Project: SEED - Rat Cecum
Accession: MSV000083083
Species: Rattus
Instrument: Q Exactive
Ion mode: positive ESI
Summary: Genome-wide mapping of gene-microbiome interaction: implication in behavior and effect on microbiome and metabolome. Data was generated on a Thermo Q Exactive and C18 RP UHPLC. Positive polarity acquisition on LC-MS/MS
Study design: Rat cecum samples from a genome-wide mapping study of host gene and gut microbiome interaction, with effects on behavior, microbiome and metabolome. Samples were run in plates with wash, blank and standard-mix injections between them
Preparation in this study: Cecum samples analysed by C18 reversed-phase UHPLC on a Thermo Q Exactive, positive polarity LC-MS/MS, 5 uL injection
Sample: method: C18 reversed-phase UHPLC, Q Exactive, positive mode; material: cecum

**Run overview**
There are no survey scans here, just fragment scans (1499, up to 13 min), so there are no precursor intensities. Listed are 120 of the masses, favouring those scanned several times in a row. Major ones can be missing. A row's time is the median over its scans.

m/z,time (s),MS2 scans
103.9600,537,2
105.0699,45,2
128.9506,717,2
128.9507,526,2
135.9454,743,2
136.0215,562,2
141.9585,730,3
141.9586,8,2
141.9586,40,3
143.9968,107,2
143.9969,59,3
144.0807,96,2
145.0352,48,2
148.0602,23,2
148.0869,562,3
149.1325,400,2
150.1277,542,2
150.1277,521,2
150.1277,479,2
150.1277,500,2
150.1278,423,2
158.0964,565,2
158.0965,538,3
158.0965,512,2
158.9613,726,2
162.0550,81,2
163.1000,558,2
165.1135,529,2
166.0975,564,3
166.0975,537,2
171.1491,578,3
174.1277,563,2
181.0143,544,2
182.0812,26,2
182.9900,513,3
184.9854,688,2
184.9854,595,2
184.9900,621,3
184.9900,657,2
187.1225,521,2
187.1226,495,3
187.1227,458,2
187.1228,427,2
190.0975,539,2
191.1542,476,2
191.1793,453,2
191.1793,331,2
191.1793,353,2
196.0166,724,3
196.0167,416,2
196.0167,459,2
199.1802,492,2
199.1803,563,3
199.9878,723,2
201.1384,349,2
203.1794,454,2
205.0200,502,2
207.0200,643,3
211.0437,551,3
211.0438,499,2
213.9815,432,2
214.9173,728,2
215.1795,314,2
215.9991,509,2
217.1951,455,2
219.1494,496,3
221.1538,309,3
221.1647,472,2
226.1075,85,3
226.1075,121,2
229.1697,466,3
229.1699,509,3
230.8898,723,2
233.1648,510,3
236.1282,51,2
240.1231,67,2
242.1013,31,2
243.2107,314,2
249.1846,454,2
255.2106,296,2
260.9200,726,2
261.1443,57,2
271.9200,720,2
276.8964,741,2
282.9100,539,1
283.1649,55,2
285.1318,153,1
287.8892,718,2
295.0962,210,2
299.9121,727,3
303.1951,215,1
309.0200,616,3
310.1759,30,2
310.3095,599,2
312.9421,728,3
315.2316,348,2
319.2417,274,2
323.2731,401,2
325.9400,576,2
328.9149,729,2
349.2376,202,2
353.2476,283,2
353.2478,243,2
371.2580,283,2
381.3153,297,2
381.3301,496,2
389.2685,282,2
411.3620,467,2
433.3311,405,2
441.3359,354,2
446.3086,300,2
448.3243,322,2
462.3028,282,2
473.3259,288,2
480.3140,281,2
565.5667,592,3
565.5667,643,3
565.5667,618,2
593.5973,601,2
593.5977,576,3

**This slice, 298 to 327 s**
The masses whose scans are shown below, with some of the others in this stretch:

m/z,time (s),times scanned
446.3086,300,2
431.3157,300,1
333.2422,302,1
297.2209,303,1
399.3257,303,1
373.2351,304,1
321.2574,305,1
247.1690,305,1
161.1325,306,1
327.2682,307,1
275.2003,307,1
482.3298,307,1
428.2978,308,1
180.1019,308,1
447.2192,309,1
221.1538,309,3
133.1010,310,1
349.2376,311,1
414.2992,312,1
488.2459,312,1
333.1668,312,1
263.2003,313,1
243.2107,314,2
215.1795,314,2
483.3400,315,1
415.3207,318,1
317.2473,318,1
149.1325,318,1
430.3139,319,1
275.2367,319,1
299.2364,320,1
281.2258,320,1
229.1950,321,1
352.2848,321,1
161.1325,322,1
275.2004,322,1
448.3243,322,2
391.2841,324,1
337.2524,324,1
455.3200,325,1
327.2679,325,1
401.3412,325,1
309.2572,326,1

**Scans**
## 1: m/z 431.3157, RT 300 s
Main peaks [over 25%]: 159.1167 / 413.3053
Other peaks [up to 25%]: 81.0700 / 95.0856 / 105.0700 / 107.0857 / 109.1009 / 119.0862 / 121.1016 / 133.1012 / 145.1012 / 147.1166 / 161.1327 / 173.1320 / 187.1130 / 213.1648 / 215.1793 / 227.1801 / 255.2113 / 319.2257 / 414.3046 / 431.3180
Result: Composition C27H43O4+; not identified further. Confidence 1.00.
Assigned peaks: m/z 81.0700 C6H9+; m/z 95.0856 C7H11+; m/z 105.0700 C8H9+; m/z 107.0857 C8H11+; m/z 109.1009 C8H13+; m/z 119.0862 C9H11+; m/z 121.1016 C9H13+; m/z 133.1012 C10H13+; m/z 145.1012 C11H13+; m/z 147.1166 C11H15+; m/z 159.1167 C12H15+; m/z 161.1327 C12H17+; m/z 173.1320 C13H17+; m/z 213.1648 C16H21+; m/z 215.1793 C16H23+; m/z 227.1801 C17H23+; m/z 255.2113 C19H27+; m/z 319.2257 C20H31O3+; m/z 413.3053 C27H41O3+ (H2O lost); m/z 431.3180 C27H43O4+ (precursor)

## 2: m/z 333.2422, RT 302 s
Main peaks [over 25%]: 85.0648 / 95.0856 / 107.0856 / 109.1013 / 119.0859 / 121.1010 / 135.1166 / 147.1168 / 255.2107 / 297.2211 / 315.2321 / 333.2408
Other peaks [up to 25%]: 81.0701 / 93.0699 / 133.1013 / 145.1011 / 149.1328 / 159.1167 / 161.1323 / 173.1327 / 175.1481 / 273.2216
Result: C21H33O3+; most likely C21H32O3 as [M+H]+. No structure assigned. Confidence 0.87.
Assigned peaks: m/z 81.0701 C6H9+; m/z 85.0648 C5H9O+; m/z 93.0699 C7H9+; m/z 95.0856 C7H11+; m/z 107.0856 C8H11+; m/z 109.1013 C8H13+; m/z 119.0859 C9H11+; m/z 121.1010 C9H13+; m/z 133.1013 C10H13+; m/z 135.1166 C10H15+; m/z 145.1011 C11H13+; m/z 147.1168 C11H15+; m/z 149.1328 C11H17+; m/z 159.1167 C12H15+; m/z 161.1323 C12H17+; m/z 173.1327 C13H17+; m/z 175.1481 C13H19+; m/z 255.2107 C19H27+ (C2H6O3 lost); m/z 273.2216 C19H29O+ (C2H4O2 lost); m/z 297.2211 C21H29O+ (2 H2O lost); m/z 315.2321 C21H31O2+ (H2O lost); m/z 333.2408 C21H33O3+ (precursor)
Ranked candidates for C21H32O3 [M+H]+: Alfaxalone, CC(=O)C1CCC2C3CCC4CC(O)CCC4(C)C3C(=O)CC12C, p=0.24; CC(=O)C1CCC2C3CCC4CCC(O)CC4(C)C3C(=O)CC12C, p=0.06; CC(=O)C1CCC2C3CCC4CCCC(O)C4(C)C3C(=O)CC12C, p=0.05; CC(=O)C1CCC2C3CCC4CC(O)C(=O)CC4(C)C3CCC12C, p=0.05; CC(=O)C1CCC2(C)C(CCC3C4CCC(=O)OC4(C)CCC32)C1 (in silico), p=0.03; something else, p=0.57

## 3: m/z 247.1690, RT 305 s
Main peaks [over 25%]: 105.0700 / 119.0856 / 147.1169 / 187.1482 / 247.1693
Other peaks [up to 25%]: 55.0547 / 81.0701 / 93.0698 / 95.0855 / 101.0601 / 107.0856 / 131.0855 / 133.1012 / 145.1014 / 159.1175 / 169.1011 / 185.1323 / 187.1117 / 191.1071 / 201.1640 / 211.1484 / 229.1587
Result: Composition C16H23O2+; not identified further. Confidence 1.00.
Assigned peaks: m/z 55.0547 C4H7+; m/z 81.0701 C6H9+; m/z 93.0698 C7H9+; m/z 95.0855 C7H11+; m/z 101.0601 C5H9O2+; m/z 105.0700 C8H9+; m/z 107.0856 C8H11+; m/z 119.0856 C9H11+; m/z 131.0855 C10H11+; m/z 133.1012 C10H13+; m/z 145.1014 C11H13+; m/z 147.1169 C11H15+; m/z 159.1175 C12H15+ (C4H8O2 lost); m/z 169.1011 C13H13+; m/z 185.1323 C14H17+ (C2H6O2 lost); m/z 187.1117 C13H15O+ (C3H8O lost); m/z 187.1482 C14H19+ (C2H4O2 lost); m/z 191.1071 C12H15O2+ (C4H8 lost); m/z 201.1640 C15H21+ (CH2O2 lost); m/z 211.1484 C16H19+ (2 H2O lost); m/z 229.1587 C16H21O+ (H2O lost); m/z 247.1693 C16H23O2+ (precursor)

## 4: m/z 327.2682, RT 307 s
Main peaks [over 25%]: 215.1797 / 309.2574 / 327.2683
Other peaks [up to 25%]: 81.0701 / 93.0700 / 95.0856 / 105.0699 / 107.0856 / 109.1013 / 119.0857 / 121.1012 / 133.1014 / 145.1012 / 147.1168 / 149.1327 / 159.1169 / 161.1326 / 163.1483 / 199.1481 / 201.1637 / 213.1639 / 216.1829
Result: Composition C23H35O+; not identified further. Confidence 1.00. Class: Steroids and steroid derivatives.
Assigned peaks: m/z 81.0701 C6H9+; m/z 93.0700 C7H9+; m/z 95.0856 C7H11+; m/z 105.0699 C8H9+; m/z 107.0856 C8H11+; m/z 109.1013 C8H13+; m/z 119.0857 C9H11+; m/z 121.1012 C9H13+; m/z 133.1014 C10H13+; m/z 145.1012 C11H13+; m/z 147.1168 C11H15+; m/z 149.1327 C11H17+; m/z 159.1169 C12H15+; m/z 161.1326 C12H17+; m/z 163.1483 C12H19+; m/z 199.1481 C15H19+; m/z 201.1637 C15H21+; m/z 213.1639 C16H21+; m/z 215.1797 C16H23+; m/z 309.2574 C23H33+ (H2O lost); m/z 327.2683 C23H35O+ (precursor)
Ranked candidates for C23H34O [M+H]+: C=C1C=CCC23CCC4C(CCC5CC(O)CCC54C)C2CCC13, p=0.07; C#CC(C)C1CCC2C3CC=C4CC(O)CCC4(C)C3CCC12C, p=0.06; CC1CC(O)CC2CCC3=C4CCC5CCCCC5C4=CCC3C12, p=0.03; something else, p=0.84

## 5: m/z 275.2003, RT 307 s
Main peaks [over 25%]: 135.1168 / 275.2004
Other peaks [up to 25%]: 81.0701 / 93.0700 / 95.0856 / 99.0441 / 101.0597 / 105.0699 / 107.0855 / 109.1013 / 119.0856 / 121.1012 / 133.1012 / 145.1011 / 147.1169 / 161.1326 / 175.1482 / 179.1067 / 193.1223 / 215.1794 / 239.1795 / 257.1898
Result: Composition C18H27O2+; not identified further. Confidence 1.00.
Assigned peaks: m/z 81.0701 C6H9+; m/z 93.0700 C7H9+; m/z 95.0856 C7H11+; m/z 99.0441 C5H7O2+; m/z 101.0597 C5H9O2+; m/z 105.0699 C8H9+; m/z 107.0855 C8H11+; m/z 109.1013 C8H13+; m/z 119.0856 C9H11+; m/z 121.1012 C9H13+; m/z 133.1012 C10H13+; m/z 135.1168 C10H15+; m/z 145.1011 C11H13+; m/z 147.1169 C11H15+; m/z 161.1326 C12H17+; m/z 175.1482 C13H19+; m/z 179.1067 C11H15O2+ (C7H12 lost); m/z 193.1223 C12H17O2+ (C6H10 lost); m/z 215.1794 C16H23+ (C2H4O2 lost); m/z 239.1795 C18H23+ (2 H2O lost); m/z 257.1898 C18H25O+ (H2O lost); m/z 275.2004 C18H27O2+ (precursor)

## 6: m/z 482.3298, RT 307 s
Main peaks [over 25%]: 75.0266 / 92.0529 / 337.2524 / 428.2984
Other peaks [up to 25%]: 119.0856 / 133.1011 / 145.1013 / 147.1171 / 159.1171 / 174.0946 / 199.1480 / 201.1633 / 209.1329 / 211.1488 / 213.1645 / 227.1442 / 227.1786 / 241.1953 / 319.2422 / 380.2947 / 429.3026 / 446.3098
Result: C27H48NO4S+; most likely C27H47NO4S as [M+H]+. No structure assigned. Confidence 0.96.
Assigned peaks: m/z 75.0266 C3H7S+; m/z 92.0529 C3H10NS+; m/z 119.0856 C9H11+; m/z 145.1013 C11H13+; m/z 159.1171 C12H15+; m/z 174.0946 C8H16NOS+; m/z 199.1480 C15H19+; m/z 201.1633 C15H21+; m/z 209.1329 C16H17+; m/z 213.1645 C16H21+; m/z 227.1786 C17H23+; m/z 241.1953 C18H25+; m/z 319.2422 C24H31+; m/z 337.2524 C24H33O+; m/z 380.2947 C26H38NO+; m/z 428.2984 C27H42NOS+ (3 H2O lost); m/z 446.3098 C27H44NO2S+ (2 H2O lost)
Ranked candidates for C27H47NO4S [M+H]+: CSCCNC(=O)CCC(C)C1CCC2C3C(O)CC4CC(O)CCC4(C)C3CC(O)C12C, p=0.45; CSCCNC(=O)CCC(C)C1CCC2C3C(O)C(O)C4CC(O)CCC4(C)C3CCC12C, p=0.14; CSCCNC(=O)CCC(C)C1C(O)CC2C3C(O)CC4CC(O)CCC4(C)C3CCC21C (in silico), p=0.03; something else, p=0.38

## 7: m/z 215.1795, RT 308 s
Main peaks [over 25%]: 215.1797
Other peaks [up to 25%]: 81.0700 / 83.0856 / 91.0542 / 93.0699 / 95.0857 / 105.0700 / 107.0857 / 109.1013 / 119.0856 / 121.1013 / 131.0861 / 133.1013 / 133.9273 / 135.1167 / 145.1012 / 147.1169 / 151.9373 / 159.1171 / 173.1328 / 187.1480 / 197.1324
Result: Composition C16H23+; not identified further. Confidence 1.00.
Assigned peaks: m/z 81.0700 C6H9+; m/z 83.0856 C6H11+; m/z 91.0542 C7H7+; m/z 93.0699 C7H9+; m/z 95.0857 C7H11+; m/z 105.0700 C8H9+; m/z 107.0857 C8H11+; m/z 109.1013 C8H13+; m/z 119.0856 C9H11+ (C7H12 lost); m/z 121.1013 C9H13+ (C7H10 lost); m/z 131.0861 C10H11+ (C6H12 lost); m/z 133.1013 C10H13+ (C6H10 lost); m/z 135.1167 C10H15+ (C6H8 lost); m/z 145.1012 C11H13+ (C5H10 lost); m/z 147.1169 C11H15+ (C5H8 lost); m/z 159.1171 C12H15+ (C4H8 lost); m/z 173.1328 C13H17+ (C3H6 lost); m/z 187.1480 C14H19+ (C2H4 lost); m/z 215.1797 C16H23+ (precursor)

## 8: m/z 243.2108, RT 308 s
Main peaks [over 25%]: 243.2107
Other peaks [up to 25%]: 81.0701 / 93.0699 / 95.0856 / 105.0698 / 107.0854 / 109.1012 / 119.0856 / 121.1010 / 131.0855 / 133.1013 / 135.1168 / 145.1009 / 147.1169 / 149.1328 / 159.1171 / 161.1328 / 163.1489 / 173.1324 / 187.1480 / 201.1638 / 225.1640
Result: Composition C18H27+; not identified further. Confidence 1.00.
Assigned peaks: m/z 81.0701 C6H9+; m/z 93.0699 C7H9+; m/z 95.0856 C7H11+; m/z 105.0698 C8H9+; m/z 107.0854 C8H11+; m/z 109.1012 C8H13+; m/z 119.0856 C9H11+; m/z 121.1010 C9H13+; m/z 131.0855 C10H11+; m/z 133.1013 C10H13+; m/z 135.1168 C10H15+; m/z 145.1009 C11H13+ (C7H14 lost); m/z 147.1169 C11H15+ (C7H12 lost); m/z 149.1328 C11H17+ (C7H10 lost); m/z 159.1171 C12H15+ (C6H12 lost); m/z 161.1328 C12H17+ (C6H10 lost); m/z 163.1489 C12H19+ (C6H8 lost); m/z 173.1324 C13H17+ (C5H10 lost); m/z 187.1480 C14H19+ (C4H8 lost); m/z 201.1638 C15H21+ (C3H6 lost); m/z 243.2107 C18H27+ (precursor)

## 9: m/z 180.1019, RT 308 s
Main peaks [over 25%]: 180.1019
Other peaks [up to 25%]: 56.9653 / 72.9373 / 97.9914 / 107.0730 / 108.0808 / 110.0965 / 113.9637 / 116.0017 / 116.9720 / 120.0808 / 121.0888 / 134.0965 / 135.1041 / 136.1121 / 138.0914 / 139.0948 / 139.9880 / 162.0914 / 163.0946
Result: Composition C10H14NO2+; not identified further. Confidence 0.99.
Assigned peaks: m/z 110.0965 C7H12N+ (C3H2O2 lost); m/z 120.0808 C8H10N+ (C2H4O2 lost); m/z 121.0888 C8H11N+•; m/z 134.0965 C9H12N+ (CH2O2 lost); m/z 136.1121 C9H14N+ (CO2 lost); m/z 138.0914 C8H12NO+ (C2H2O lost); m/z 162.0914 C10H12NO+ (H2O lost); m/z 180.1019 C10H14NO2+ (precursor)

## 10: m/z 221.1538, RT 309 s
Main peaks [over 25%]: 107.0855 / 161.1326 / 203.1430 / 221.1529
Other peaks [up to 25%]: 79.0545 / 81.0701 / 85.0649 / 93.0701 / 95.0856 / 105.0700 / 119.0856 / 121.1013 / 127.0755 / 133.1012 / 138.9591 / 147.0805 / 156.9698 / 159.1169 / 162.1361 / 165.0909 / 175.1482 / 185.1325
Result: Composition C14H21O2+; not identified further. Confidence 1.00.
Assigned peaks: m/z 79.0545 C6H7+; m/z 81.0701 C6H9+; m/z 85.0649 C5H9O+; m/z 93.0701 C7H9+; m/z 95.0856 C7H11+; m/z 105.0700 C8H9+; m/z 107.0855 C8H11+; m/z 119.0856 C9H11+; m/z 121.1013 C9H13+; m/z 127.0755 C7H11O2+ (C7H10 lost); m/z 133.1012 C10H13+ (C4H8O2 lost); m/z 147.0805 C10H11O+ (C4H10O lost); m/z 159.1169 C12H15+ (C2H6O2 lost); m/z 161.1326 C12H17+ (C2H4O2 lost); m/z 165.0909 C10H13O2+ (C4H8 lost); m/z 175.1482 C13H19+ (CH2O2 lost); m/z 185.1325 C14H17+ (2 H2O lost); m/z 203.1430 C14H19O+ (H2O lost); m/z 221.1529 C14H21O2+ (precursor)

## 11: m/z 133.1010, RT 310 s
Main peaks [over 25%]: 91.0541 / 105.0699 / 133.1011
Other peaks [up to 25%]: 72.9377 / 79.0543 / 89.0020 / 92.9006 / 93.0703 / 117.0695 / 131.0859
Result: Composition C10H13+; not identified further. Confidence 1.00.
Assigned peaks: m/z 91.0541 C7H7+ (C3H6 lost); m/z 93.0703 C7H9+ (C3H4 lost); m/z 105.0699 C8H9+ (C2H4 lost); m/z 117.0695 C9H9+ (CH4 lost); m/z 133.1011 C10H13+ (precursor)

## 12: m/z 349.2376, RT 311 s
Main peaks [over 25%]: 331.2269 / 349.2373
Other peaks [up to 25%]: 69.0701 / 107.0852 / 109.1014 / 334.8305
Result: Composition C21H33O4+; not identified further. Confidence 0.99.
Assigned peaks: m/z 107.0852 C8H11+; m/z 109.1014 C8H13+; m/z 331.2269 C21H31O3+ (H2O lost); m/z 349.2373 C21H33O4+ (precursor)

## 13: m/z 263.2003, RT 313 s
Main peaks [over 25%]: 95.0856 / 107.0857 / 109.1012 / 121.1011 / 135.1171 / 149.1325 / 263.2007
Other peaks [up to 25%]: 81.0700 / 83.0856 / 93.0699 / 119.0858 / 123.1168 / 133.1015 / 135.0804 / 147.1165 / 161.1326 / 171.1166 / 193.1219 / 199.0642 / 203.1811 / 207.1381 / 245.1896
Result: Composition C17H27O2+; not identified further. Confidence 1.00.
Assigned peaks: m/z 81.0700 C6H9+; m/z 83.0856 C6H11+; m/z 93.0699 C7H9+; m/z 95.0856 C7H11+; m/z 107.0857 C8H11+; m/z 109.1012 C8H13+; m/z 119.0858 C9H11+; m/z 121.1011 C9H13+; m/z 123.1168 C9H15+; m/z 133.1015 C10H13+; m/z 135.0804 C9H11O+; m/z 135.1171 C10H15+; m/z 147.1165 C11H15+; m/z 149.1325 C11H17+; m/z 161.1326 C12H17+; m/z 193.1219 C12H17O2+ (C5H10 lost); m/z 207.1381 C13H19O2+ (C4H8 lost); m/z 245.1896 C17H25O+ (H2O lost); m/z 263.2007 C17H27O2+ (precursor)

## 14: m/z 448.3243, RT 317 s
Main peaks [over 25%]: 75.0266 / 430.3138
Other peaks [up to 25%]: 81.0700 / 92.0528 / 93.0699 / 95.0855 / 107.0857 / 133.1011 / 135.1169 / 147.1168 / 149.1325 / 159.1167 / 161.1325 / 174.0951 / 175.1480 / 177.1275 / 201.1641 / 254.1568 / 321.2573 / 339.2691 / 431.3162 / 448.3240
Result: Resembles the [M+H-H2O]+ spectrum of Met-CDCA (CSCCC(NC(=O)CCC(C)C1CCC2C3C(O)CC4CC(O)CCC4(C)C3CCC12C)C(=O)O, m/z 506.3299); the precursor differs by -C2H2O2. That gives C27H46NO2S+. The link is tentative.
Assigned peaks: m/z 75.0266 C3H7S+; m/z 81.0700 C6H9+; m/z 92.0528 C3H10NS+; m/z 93.0699 C7H9+; m/z 95.0855 C7H11+; m/z 107.0857 C8H11+; m/z 133.1011 C10H13+; m/z 135.1169 C10H15+; m/z 147.1168 C11H15+; m/z 149.1325 C11H17+; m/z 159.1167 C12H15+; m/z 161.1325 C12H17+; m/z 174.0951 C8H16NOS+; m/z 175.1480 C13H19+; m/z 177.1275 C12H17O+; m/z 201.1641 C15H21+; m/z 254.1568 C14H24NOS+; m/z 321.2573 C24H33+; m/z 339.2691 C24H35O+; m/z 430.3138 C27H44NOS+ (H2O lost); m/z 448.3240 C27H46NO2S+ (precursor)

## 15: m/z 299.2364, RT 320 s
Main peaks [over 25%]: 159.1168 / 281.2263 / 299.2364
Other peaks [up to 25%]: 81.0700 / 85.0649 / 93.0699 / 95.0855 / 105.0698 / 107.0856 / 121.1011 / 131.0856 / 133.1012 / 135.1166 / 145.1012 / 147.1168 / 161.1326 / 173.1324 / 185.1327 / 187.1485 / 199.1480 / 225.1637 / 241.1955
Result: Composition C21H31O+; not identified further. Confidence 1.00. Class: Steroids and steroid derivatives.
Assigned peaks: m/z 81.0700 C6H9+; m/z 85.0649 C5H9O+; m/z 93.0699 C7H9+; m/z 95.0855 C7H11+; m/z 105.0698 C8H9+; m/z 107.0856 C8H11+; m/z 121.1011 C9H13+; m/z 131.0856 C10H11+; m/z 133.1012 C10H13+; m/z 135.1166 C10H15+; m/z 145.1012 C11H13+; m/z 147.1168 C11H15+; m/z 159.1168 C12H15+; m/z 161.1326 C12H17+; m/z 173.1324 C13H17+; m/z 185.1327 C14H17+; m/z 187.1485 C14H19+; m/z 199.1480 C15H19+; m/z 225.1637 C17H21+ (C4H10O lost); m/z 241.1955 C18H25+ (C3H6O lost); m/z 281.2263 C21H29+ (H2O lost); m/z 299.2364 C21H31O+ (precursor)

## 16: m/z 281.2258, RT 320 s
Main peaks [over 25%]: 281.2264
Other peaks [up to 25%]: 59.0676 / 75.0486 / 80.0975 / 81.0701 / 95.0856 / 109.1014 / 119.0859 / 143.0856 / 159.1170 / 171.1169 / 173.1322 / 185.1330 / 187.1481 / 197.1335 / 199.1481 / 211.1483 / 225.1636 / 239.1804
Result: Composition C21H29+; not identified further. Confidence 1.00.
Assigned peaks: m/z 81.0701 C6H9+; m/z 95.0856 C7H11+; m/z 109.1014 C8H13+; m/z 119.0859 C9H11+; m/z 143.0856 C11H11+; m/z 159.1170 C12H15+; m/z 171.1169 C13H15+; m/z 173.1322 C13H17+; m/z 185.1330 C14H17+ (C7H12 lost); m/z 187.1481 C14H19+ (C7H10 lost); m/z 199.1481 C15H19+ (C6H10 lost); m/z 211.1483 C16H19+ (C5H10 lost); m/z 225.1636 C17H21+ (C4H8 lost); m/z 239.1804 C18H23+ (C3H6 lost); m/z 281.2264 C21H29+ (precursor)

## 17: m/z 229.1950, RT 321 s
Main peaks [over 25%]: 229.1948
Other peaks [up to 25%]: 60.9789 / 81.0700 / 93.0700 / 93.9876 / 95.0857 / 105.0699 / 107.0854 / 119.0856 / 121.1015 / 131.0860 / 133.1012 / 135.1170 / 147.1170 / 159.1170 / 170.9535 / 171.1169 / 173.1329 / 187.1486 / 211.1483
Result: Composition C17H25+; not identified further. Confidence 0.99.
Assigned peaks: m/z 81.0700 C6H9+; m/z 93.0700 C7H9+; m/z 95.0857 C7H11+; m/z 105.0699 C8H9+; m/z 107.0854 C8H11+; m/z 119.0856 C9H11+; m/z 121.1015 C9H13+; m/z 131.0860 C10H11+ (C7H14 lost); m/z 133.1012 C10H13+ (C7H12 lost); m/z 135.1170 C10H15+ (C7H10 lost); m/z 147.1170 C11H15+ (C6H10 lost); m/z 159.1170 C12H15+ (C5H10 lost); m/z 171.1169 C13H15+ (C4H10 lost); m/z 173.1329 C13H17+ (C4H8 lost); m/z 187.1486 C14H19+ (C3H6 lost); m/z 229.1948 C17H25+ (precursor)

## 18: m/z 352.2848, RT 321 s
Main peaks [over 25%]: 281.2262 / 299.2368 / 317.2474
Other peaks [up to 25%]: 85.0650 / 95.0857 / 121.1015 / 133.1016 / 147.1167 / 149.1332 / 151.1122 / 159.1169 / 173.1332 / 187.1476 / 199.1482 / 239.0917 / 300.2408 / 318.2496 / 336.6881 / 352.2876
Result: Composition C21H38NO3+; not identified further. Confidence 1.00. Class: Steroids and steroid derivatives.
Assigned peaks: m/z 85.0650 C5H9O+; m/z 95.0857 C7H11+; m/z 121.1015 C9H13+; m/z 133.1016 C10H13+; m/z 147.1167 C11H15+; m/z 149.1332 C11H17+; m/z 151.1122 C10H15O+; m/z 159.1169 C12H15+; m/z 173.1332 C13H17+; m/z 187.1476 C14H19+; m/z 281.2262 C21H29+; m/z 299.2368 C21H31O+ (2 H2O + NH3 lost); m/z 317.2474 C21H33O2+ (H2O + NH3 lost); m/z 352.2876 C21H38NO3+ (precursor)
Ranked candidates for C21H34O3 [M+NH4]+: CC(=O)C1CCC2C3CC(O)C4CC(O)CCC4(C)C3CCC12C, p=0.43; 5alpha-pregnan-3alpha,11beta-diol-20-one, CC(=O)C1CCC2C3CCC4CC(O)CCC4(C)C3C(O)CC12C, p=0.23; 3alpha,12alpha-Dihydroxy-5beta-pregnan-20-one, CC(=O)C1CCC2C3CCC4CC(O)CCC4(C)C3CC(O)C12C, p=0.05; 3beta,14beta-dihydroxy-5beta-pregnane-20-one, CC(=O)C1CCC2(O)C3CCC4CC(O)CCC4(C)C3CCC12C, p=0.03; CC(=O)C1CCC2C3C(O)CC4CC(O)CCC4(C)C3CCC12C, p=0.03; something else, p=0.23

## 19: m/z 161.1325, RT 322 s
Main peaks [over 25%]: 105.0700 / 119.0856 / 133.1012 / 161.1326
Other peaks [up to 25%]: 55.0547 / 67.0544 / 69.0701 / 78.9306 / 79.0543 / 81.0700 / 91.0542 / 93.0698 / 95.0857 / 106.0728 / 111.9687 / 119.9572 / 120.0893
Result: Composition C12H17+; not identified further. Confidence 0.99.
Assigned peaks: m/z 67.0544 C5H7+ (C7H10 lost); m/z 69.0701 C5H9+ (C7H8 lost); m/z 79.0543 C6H7+ (C6H10 lost); m/z 81.0700 C6H9+ (C6H8 lost); m/z 91.0542 C7H7+ (C5H10 lost); m/z 93.0698 C7H9+ (C5H8 lost); m/z 95.0857 C7H11+ (C5H6 lost); m/z 105.0700 C8H9+ (C4H8 lost); m/z 119.0856 C9H11+ (C3H6 lost); m/z 133.1012 C10H13+ (C2H4 lost); m/z 161.1326 C12H17+ (precursor)

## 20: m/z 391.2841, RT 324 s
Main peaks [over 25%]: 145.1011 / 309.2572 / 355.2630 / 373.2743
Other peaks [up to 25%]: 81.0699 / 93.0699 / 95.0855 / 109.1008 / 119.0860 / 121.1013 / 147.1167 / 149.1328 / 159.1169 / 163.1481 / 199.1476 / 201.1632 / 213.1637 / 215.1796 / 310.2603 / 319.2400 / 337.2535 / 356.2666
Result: 12-Ketolithocholic acid, C24H38O4, [M+H]+, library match (level 2). SMILES CC(CCC(=O)O)C1CCC2C3CCC4CC(O)CCC4(C)C3CC(=O)C12C. Class: Lipids and lipid-like molecules / Steroids and steroid derivatives.
Assigned peaks: m/z 81.0699 C6H9+; m/z 93.0699 C7H9+; m/z 95.0855 C7H11+; m/z 109.1008 C8H13+; m/z 119.0860 C9H11+; m/z 121.1013 C9H13+; m/z 145.1011 C11H13+; m/z 147.1167 C11H15+; m/z 149.1328 C11H17+; m/z 159.1169 C12H15+; m/z 163.1481 C12H19+; m/z 199.1476 C15H19+; m/z 201.1632 C15H21+; m/z 213.1637 C16H21+; m/z 215.1796 C16H23+; m/z 309.2572 C23H33+; m/z 337.2535 C24H33O+ (3 H2O lost); m/z 355.2630 C24H35O2+ (2 H2O lost); m/z 373.2743 C24H37O3+ (H2O lost)

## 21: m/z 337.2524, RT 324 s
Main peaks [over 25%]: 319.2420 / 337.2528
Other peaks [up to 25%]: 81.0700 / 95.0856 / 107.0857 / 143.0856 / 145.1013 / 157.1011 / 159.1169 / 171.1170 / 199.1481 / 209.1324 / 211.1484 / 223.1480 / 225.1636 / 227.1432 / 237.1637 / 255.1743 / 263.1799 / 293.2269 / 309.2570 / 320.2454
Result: Composition C24H33O+; not identified further. Confidence 0.90.
Assigned peaks: m/z 81.0700 C6H9+; m/z 95.0856 C7H11+; m/z 107.0857 C8H11+; m/z 143.0856 C11H11+; m/z 145.1013 C11H13+; m/z 157.1011 C12H13+; m/z 159.1169 C12H15+; m/z 171.1170 C13H15+; m/z 199.1481 C15H19+; m/z 209.1324 C16H17+; m/z 211.1484 C16H19+; m/z 223.1480 C17H19+; m/z 225.1636 C17H21+; m/z 227.1432 C16H19O+; m/z 237.1637 C18H21+; m/z 255.1743 C18H23O+ (C6H10 lost); m/z 263.1799 C20H23+ (C4H10O lost); m/z 293.2269 C22H29+ (C2H4O lost); m/z 309.2570 C23H33+ (CO lost); m/z 319.2420 C24H31+ (H2O lost); m/z 337.2528 C24H33O+ (precursor)

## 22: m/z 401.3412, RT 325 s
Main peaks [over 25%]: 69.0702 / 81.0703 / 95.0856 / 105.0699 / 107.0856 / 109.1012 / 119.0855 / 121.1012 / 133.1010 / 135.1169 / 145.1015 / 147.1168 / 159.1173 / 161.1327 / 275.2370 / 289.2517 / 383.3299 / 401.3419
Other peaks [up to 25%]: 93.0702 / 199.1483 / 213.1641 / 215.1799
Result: Composition C27H45O2+; not identified further. Confidence 1.00.
Assigned peaks: m/z 69.0702 C5H9+; m/z 81.0703 C6H9+; m/z 93.0702 C7H9+; m/z 95.0856 C7H11+; m/z 105.0699 C8H9+; m/z 107.0856 C8H11+; m/z 109.1012 C8H13+; m/z 119.0855 C9H11+; m/z 121.1012 C9H13+; m/z 133.1010 C10H13+; m/z 135.1169 C10H15+; m/z 145.1015 C11H13+; m/z 147.1168 C11H15+; m/z 159.1173 C12H15+; m/z 161.1327 C12H17+; m/z 199.1483 C15H19+; m/z 213.1641 C16H21+; m/z 215.1799 C16H23+; m/z 275.2370 C19H31O+; m/z 289.2517 C20H33O+; m/z 383.3299 C27H43O+ (H2O lost); m/z 401.3419 C27H45O2+ (precursor)

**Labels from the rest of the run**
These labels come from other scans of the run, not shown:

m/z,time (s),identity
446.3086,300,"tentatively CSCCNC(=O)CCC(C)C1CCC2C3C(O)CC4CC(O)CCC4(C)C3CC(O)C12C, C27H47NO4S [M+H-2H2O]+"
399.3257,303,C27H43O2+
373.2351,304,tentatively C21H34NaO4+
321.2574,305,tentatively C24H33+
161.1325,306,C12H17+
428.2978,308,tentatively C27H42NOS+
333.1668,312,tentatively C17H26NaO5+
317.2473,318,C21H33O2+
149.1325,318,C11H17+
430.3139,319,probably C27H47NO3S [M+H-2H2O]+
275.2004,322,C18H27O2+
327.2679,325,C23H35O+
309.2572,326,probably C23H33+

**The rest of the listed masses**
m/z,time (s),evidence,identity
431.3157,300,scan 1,C27H43O4+
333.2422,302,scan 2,probably C21H32O3 [M+H]+
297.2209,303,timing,probably [M+H-2H2O]+ of the molecule that gives 333.2422 (C21H32O3)
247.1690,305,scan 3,C16H23O2+
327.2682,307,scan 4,C23H35O+
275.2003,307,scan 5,C18H27O2+
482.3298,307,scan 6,probably C27H47NO4S [M+H]+
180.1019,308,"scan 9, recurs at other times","C10H14NO2+ (perhaps background, or a peak's tail)"
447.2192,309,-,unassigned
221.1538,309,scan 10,C14H21O2+
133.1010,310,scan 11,C10H13+
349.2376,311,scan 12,C21H33O4+
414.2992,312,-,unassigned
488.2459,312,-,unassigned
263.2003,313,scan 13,C17H27O2+
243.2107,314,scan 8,C18H27+
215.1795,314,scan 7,C16H23+
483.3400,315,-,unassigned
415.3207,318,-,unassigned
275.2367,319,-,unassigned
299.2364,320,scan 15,C21H31O+
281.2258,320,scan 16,C21H29+
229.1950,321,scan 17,C17H25+
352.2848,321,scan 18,C21H38NO3+
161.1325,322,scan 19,C12H17+
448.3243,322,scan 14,C27H46NO2S+
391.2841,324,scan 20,"putatively 12-Ketolithocholic acid, C24H38O4 [M+H]+"
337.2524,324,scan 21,C24H33O+
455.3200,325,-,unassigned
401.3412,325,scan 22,C27H45O2+

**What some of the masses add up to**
- At 302 s, 2 masses probably come from one molecule, C21H32O3: 333.2422 [M+H]+ and 297.2209 [M+H-2H2O]+.